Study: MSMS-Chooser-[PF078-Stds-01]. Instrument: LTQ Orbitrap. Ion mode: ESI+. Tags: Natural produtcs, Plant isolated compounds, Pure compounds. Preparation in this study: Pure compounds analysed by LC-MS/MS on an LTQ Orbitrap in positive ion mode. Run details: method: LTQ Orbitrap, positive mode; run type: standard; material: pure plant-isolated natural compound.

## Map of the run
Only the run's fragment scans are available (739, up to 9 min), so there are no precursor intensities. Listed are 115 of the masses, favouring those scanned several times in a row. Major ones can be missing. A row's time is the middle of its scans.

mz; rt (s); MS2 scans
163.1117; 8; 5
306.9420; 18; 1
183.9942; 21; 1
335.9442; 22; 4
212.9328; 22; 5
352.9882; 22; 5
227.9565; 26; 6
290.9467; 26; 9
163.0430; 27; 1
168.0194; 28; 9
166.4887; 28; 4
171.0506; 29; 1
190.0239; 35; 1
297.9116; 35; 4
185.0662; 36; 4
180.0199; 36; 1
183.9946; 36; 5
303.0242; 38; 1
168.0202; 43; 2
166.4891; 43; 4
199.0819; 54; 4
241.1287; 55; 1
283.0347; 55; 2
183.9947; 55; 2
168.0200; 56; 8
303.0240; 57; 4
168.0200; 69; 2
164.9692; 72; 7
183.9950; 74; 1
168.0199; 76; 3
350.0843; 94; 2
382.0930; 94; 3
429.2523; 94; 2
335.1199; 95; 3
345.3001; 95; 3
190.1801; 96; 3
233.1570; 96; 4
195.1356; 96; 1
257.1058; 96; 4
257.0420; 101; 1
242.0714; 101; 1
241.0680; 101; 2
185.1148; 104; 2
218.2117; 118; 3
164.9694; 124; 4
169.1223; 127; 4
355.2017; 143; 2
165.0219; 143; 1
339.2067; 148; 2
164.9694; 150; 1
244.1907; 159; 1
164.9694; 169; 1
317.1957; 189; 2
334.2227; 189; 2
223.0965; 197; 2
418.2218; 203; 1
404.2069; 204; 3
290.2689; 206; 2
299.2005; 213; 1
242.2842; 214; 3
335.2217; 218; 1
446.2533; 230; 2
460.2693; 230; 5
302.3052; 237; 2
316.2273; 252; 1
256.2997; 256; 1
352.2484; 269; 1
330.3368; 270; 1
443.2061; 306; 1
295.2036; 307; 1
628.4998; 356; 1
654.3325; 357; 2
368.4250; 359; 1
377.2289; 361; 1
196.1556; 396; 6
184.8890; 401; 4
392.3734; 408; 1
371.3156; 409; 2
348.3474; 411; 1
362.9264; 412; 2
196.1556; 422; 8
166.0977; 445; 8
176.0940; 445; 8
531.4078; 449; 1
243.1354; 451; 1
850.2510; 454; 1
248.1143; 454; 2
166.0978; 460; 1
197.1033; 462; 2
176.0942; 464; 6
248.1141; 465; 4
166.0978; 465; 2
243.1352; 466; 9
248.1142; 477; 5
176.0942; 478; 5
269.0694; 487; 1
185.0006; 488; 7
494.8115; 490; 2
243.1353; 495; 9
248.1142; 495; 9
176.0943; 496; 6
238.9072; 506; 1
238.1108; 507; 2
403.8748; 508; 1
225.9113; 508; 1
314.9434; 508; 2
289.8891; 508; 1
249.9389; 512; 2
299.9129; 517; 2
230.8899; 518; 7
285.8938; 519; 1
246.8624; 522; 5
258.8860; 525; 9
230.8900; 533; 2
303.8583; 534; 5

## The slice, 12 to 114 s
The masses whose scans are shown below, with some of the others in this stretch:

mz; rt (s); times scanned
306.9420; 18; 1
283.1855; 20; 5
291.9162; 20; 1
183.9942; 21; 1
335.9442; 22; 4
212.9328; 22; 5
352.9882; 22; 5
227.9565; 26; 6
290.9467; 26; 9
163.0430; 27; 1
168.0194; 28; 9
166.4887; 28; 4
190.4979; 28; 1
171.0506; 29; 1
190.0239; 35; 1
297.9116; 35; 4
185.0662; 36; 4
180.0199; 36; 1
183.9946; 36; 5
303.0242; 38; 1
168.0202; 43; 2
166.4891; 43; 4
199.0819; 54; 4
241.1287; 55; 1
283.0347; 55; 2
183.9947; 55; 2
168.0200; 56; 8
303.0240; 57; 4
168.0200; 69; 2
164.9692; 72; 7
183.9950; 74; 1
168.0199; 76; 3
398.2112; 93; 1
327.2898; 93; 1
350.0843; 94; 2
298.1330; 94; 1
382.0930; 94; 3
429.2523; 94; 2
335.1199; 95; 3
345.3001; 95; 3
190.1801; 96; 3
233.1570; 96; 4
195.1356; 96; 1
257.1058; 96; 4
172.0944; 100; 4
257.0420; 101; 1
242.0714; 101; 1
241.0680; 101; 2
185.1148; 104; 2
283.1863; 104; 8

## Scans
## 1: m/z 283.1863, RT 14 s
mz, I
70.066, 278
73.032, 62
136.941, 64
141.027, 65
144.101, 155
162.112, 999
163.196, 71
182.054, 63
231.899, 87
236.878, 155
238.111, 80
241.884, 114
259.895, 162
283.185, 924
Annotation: Ion C11H27N2O6+, likely [M+H]+ of C11H26N2O6; structure open. Confidence 0.94. Likely class: Organonitrogen compounds.
Peaks: 70.066 C4H8N+; 144.101 C7H14NO2+; 162.112 C7H16NO3+ (loss of C4H11NO3); 283.185 C11H27N2O6+ precursor
Ranked candidates for C11H26N2O6 [M+H]+: Bis-tris propane, OCC(CO)(CO)NCCCNC(CO)(CO)CO 0.51; CCC(N(CO)C(CO)CO)N(CO)C(CO)CO 0.04; OCC(O)C(O)CNCCCNCC(O)C(O)CO (in silico) 0.03; other 0.42

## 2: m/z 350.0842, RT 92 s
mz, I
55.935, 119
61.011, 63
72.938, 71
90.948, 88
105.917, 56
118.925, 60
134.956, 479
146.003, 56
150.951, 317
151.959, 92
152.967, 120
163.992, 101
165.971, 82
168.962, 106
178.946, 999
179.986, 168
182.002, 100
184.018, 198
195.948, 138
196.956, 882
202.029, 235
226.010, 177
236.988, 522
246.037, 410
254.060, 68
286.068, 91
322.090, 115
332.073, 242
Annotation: Probably not a sample metabolite as such: iron adduct ion, FeC13H26O5S+. Confidence 0.89.

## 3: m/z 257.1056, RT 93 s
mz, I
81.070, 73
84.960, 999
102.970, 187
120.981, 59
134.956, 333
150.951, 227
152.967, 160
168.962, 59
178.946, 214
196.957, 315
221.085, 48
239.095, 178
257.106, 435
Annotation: Losses from the precursor: H2O to 239.095. Small ions: 81.070 C6H9+. Formula: undetermined. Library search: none.

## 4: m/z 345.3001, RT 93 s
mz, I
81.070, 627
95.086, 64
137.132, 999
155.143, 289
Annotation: The ion is C20H41O4+. Confidence 1.00.
Peaks: 81.070 C6H9+; 95.086 C7H11+; 137.132 C10H17+; 155.143 C10H19O+ (loss of C10H22O3)
Ranked candidates for C10H20O2 [2M+H]+: Terpin, CC1(O)CCC(C(C)(C)O)CC1 0.26; P-Menthane-3,8-diol, CC1CCC(C(C)(C)O)C(O)C1 0.20; 1-hydroxymenthol, CC(C)C1CCC(C)(O)CC1O 0.06; 5-(2-hydroxypropan-2-yl)-2-methylcyclohexan-1-ol, CC1CCC(C(C)(C)O)CC1O 0.06; hydroxymenthol, CC(C)C1CC(O)C(C)CC1O 0.06; other 0.36

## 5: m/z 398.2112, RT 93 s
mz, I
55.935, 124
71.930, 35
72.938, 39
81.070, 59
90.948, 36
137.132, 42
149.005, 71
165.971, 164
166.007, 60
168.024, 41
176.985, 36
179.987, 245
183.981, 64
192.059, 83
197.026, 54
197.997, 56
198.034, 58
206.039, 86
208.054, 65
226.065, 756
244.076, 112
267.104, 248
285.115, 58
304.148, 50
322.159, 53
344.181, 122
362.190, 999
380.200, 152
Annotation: Losses from the precursor: H2O to 380.200, 2 H2O to 362.190, 3 H2O to 344.181. Small ions: 81.070 C6H9+. Tentative formulas, best first: C19H32N3O4S+ 0.40. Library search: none.

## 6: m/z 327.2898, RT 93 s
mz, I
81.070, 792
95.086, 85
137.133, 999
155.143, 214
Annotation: The ion is C20H39O3+. Confidence 0.92.
Peaks: 81.070 C6H9+; 95.086 C7H11+; 137.133 C10H17+ (loss of C10H22O3); 155.143 C10H19O+ (loss of C10H20O2)

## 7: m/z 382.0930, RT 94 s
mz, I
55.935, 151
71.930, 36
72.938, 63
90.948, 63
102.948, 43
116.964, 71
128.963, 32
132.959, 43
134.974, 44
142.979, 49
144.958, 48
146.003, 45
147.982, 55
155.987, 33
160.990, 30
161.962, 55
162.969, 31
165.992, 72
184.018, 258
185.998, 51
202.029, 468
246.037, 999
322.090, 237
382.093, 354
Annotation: Probably not a sample metabolite as such: iron adduct ion, FeC14H25NO6Na+. Confidence 0.52.

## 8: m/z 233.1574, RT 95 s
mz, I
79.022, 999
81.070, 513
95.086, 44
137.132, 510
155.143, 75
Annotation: Tentative formulas, best first: C12H25O2S+ 0.85. The first would be C12H24O2S as [M+H]+. Assuming C12H25O2S+: peaks explained: 155.143 C10H19O+, 137.132 C10H17+, 95.086 C7H11+, 81.070 C6H9+, 79.022 C2H7OS+. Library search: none.

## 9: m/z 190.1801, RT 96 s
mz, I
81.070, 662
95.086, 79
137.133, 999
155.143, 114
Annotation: Ion C10H24NO2+, likely [M+NH4]+ of C10H20O2; structure open. Confidence 0.89.
Peaks: 81.070 C6H9+; 95.086 C7H11+; 137.133 C10H17+ (loss of 2 H2O + NH3); 155.143 C10H19O+ (loss of H2O + NH3)

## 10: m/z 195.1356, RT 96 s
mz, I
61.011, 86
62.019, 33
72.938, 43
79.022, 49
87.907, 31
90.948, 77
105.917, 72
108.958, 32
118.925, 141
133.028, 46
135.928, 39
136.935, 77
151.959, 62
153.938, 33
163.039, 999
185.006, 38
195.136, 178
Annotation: Appears at about the same time as scan 9, and the two masses fit one molecule, C10H20O2, as [M+NH4]+ there and [M+Na]+ here. That would make the ion C10H20NaO2+.

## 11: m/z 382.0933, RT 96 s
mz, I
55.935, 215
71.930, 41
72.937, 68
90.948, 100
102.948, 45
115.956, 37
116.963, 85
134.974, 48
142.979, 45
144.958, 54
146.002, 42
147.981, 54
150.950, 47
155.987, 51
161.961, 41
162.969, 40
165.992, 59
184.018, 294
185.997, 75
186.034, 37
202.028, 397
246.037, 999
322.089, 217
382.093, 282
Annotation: Probably not a sample metabolite as such: iron adduct ion, FeC14H25NO6Na+. Confidence 0.52.

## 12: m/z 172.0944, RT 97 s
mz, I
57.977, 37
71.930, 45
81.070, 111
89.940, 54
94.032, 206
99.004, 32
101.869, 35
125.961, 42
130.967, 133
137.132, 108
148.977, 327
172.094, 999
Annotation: Formula: undetermined. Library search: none.

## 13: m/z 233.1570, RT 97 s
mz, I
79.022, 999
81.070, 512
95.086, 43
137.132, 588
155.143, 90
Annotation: Tentative formulas, best first: C12H25O2S+ 0.86. The first would be C12H24O2S as [M+H]+. Assuming C12H25O2S+: fragments: 155.143 C10H19O+, 137.132 C10H17+, 95.086 C7H11+, 81.070 C6H9+, 79.022 C2H7OS+. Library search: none.

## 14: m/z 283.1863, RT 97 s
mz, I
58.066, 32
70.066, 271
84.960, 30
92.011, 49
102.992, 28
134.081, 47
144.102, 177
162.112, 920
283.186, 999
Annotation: Likely Bis-tris propane, OCC(CO)(CO)NCCCNC(CO)(CO)CO (C11H26N2O6, [M+H]+). Confidence 0.72.
Peaks: 70.066 C4H8N+; 134.081 C5H12NO3+ (*CNC(CO)(CO)CO); 144.102 C7H14NO2+; 162.112 C7H16NO3+ (*CCCNC(CO)(CO)CO); 283.186 C11H27N2O6+ precursor
Ranked candidates for C11H26N2O6 [M+H]+: Bis-tris propane, OCC(CO)(CO)NCCCNC(CO)(CO)CO 0.72; other 0.28

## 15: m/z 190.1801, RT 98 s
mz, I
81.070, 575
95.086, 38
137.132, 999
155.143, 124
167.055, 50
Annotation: Ion C10H24NO2+, likely [M+NH4]+ of C10H20O2; structure open. Confidence 0.92.
Peaks: 81.070 C6H9+; 137.132 C10H17+ (loss of 2 H2O + NH3); 155.143 C10H19O+ (loss of H2O + NH3)
Ranked candidates for C10H20O2 [M+NH4]+: Terpin, CC1(O)CCC(C(C)(C)O)CC1 0.45; P-Menthane-3,8-diol, CC1CCC(C(C)(C)O)C(O)C1 0.18; hydroxymenthol, CC(C)C1CC(O)C(C)CC1O 0.08; 2-(2-hydroxypropan-2-yl)-1-methylcyclohexan-1-ol, CC(C)(O)C1CCCCC1(C)O 0.06; other 0.23

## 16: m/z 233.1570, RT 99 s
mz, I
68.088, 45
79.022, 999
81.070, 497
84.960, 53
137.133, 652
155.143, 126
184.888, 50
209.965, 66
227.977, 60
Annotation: Tentative formulas, best first: C12H25O2S+ 0.82. The first would be C12H24O2S as [M+H]+. Assuming C12H25O2S+: fragments: 155.143 C10H19O+, 137.133 C10H17+, 81.070 C6H9+, 79.022 C2H7OS+. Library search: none.

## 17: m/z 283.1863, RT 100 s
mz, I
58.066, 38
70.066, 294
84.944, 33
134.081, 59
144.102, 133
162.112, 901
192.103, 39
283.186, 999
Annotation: Likely Bis-tris propane, OCC(CO)(CO)NCCCNC(CO)(CO)CO (C11H26N2O6, [M+H]+). Confidence 0.72.
Peaks: 58.066 C3H8N+; 70.066 C4H8N+; 134.081 C5H12NO3+ (*CNC(CO)(CO)CO); 144.102 C7H14NO2+; 162.112 C7H16NO3+ (*CCCNC(CO)(CO)CO); 283.186 C11H27N2O6+ precursor
Ranked candidates for C11H26N2O6 [M+H]+: Bis-tris propane, OCC(CO)(CO)NCCCNC(CO)(CO)CO 0.72; other 0.28

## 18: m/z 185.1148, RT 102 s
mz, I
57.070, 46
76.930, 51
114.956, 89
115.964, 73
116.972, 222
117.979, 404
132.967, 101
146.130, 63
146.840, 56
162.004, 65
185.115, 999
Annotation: Likely inorganic or metal-containing ion. Confidence 0.80.

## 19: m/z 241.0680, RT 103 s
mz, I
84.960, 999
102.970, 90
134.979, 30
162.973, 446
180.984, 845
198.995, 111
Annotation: Likely inorganic or metal-containing ion. Confidence 0.80.

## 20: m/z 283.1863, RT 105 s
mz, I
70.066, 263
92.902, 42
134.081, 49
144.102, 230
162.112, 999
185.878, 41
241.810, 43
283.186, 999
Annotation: Likely Bis-tris propane, OCC(CO)(CO)NCCCNC(CO)(CO)CO (C11H26N2O6, [M+H]+). Confidence 0.72.
Peaks: 70.066 C4H8N+; 134.081 C5H12NO3+ (*CNC(CO)(CO)CO); 144.102 C7H14NO2+; 162.112 C7H16NO3+ (*CCCNC(CO)(CO)CO); 283.186 C11H27N2O6+ precursor
Ranked candidates for C11H26N2O6 [M+H]+: Bis-tris propane, OCC(CO)(CO)NCCCNC(CO)(CO)CO 0.72; other 0.28

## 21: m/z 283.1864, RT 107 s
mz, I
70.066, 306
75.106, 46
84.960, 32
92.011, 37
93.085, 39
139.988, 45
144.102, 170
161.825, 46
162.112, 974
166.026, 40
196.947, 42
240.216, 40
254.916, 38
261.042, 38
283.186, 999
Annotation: Likely Bis-tris propane, OCC(CO)(CO)NCCCNC(CO)(CO)CO (C11H26N2O6, [M+H]+). Confidence 0.71.
Peaks: 70.066 C4H8N+; 144.102 C7H14NO2+; 162.112 C7H16NO3+ (*CCCNC(CO)(CO)CO); 283.186 C11H27N2O6+ precursor
Ranked candidates for C11H26N2O6 [M+H]+: Bis-tris propane, OCC(CO)(CO)NCCCNC(CO)(CO)CO 0.71; other 0.29

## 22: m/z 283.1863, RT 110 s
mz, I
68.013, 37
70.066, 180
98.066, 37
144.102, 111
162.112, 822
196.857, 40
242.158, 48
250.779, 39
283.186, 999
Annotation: Likely Bis-tris propane, OCC(CO)(CO)NCCCNC(CO)(CO)CO (C11H26N2O6, [M+H]+). Confidence 0.72.
Peaks: 68.013 C3H2NO+; 70.066 C4H8N+; 144.102 C7H14NO2+; 162.112 C7H16NO3+ (*CCCNC(CO)(CO)CO); 283.186 C11H27N2O6+ precursor
Ranked candidates for C11H26N2O6 [M+H]+: Bis-tris propane, OCC(CO)(CO)NCCCNC(CO)(CO)CO 0.72; other 0.28

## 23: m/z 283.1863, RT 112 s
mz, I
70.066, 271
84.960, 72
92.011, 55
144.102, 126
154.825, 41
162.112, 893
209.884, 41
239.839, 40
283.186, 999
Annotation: Likely Bis-tris propane, OCC(CO)(CO)NCCCNC(CO)(CO)CO (C11H26N2O6, [M+H]+). Confidence 0.72.
Peaks: 70.066 C4H8N+; 144.102 C7H14NO2+; 162.112 C7H16NO3+ (*CCCNC(CO)(CO)CO); 283.186 C11H27N2O6+ precursor
Ranked candidates for C11H26N2O6 [M+H]+: Bis-tris propane, OCC(CO)(CO)NCCCNC(CO)(CO)CO 0.72; other 0.28

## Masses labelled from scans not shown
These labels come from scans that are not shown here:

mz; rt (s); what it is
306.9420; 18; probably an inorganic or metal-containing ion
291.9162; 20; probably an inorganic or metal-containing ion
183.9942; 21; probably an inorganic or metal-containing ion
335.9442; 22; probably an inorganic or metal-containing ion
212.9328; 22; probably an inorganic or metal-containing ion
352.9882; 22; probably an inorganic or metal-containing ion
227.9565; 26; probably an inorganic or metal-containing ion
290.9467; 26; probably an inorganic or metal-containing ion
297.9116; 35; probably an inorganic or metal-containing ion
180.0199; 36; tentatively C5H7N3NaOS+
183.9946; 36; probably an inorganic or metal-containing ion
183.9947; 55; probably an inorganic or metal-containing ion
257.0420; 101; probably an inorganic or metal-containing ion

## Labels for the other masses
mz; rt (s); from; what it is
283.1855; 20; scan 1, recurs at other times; probably C11H26N2O6 [M+H]+ (perhaps background, or a peak's tail)
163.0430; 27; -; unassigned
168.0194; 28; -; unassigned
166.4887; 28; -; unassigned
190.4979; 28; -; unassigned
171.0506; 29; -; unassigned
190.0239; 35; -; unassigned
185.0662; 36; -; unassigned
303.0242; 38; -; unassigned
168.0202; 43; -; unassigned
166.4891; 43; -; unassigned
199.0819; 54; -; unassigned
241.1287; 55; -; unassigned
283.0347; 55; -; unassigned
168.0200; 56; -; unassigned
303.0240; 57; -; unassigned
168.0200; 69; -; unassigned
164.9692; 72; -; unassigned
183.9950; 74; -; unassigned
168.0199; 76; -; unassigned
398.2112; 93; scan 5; unassigned
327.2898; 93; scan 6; C20H39O3+
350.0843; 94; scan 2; probably an iron adduct ion
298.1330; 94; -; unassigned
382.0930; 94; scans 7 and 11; probably an iron adduct ion
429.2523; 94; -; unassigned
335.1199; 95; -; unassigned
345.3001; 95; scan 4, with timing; probably [2M+H]+ of the molecule that gives 190.1801 (C10H20O2)
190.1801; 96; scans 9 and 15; probably C10H20O2 [M+NH4]+
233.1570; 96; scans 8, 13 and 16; unassigned
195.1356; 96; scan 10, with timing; probably [M+Na]+ of the molecule that gives 190.1801 (C10H20O2)
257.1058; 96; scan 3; unassigned
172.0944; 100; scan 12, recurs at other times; unassigned (perhaps background, or a peak's tail)
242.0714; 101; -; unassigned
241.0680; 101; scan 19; probably an inorganic or metal-containing ion
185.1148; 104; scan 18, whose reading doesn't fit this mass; unassigned
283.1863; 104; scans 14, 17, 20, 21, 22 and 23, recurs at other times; likely Bis-tris propane, C11H26N2O6 [M+H]+, usually a lab contaminant (perhaps background, or a peak's tail)

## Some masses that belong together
- At 96 s, 3 masses probably come from one molecule, C10H20O2: 190.1801 [M+NH4]+, 195.1356 [M+Na]+ and 345.3001 [2M+H]+.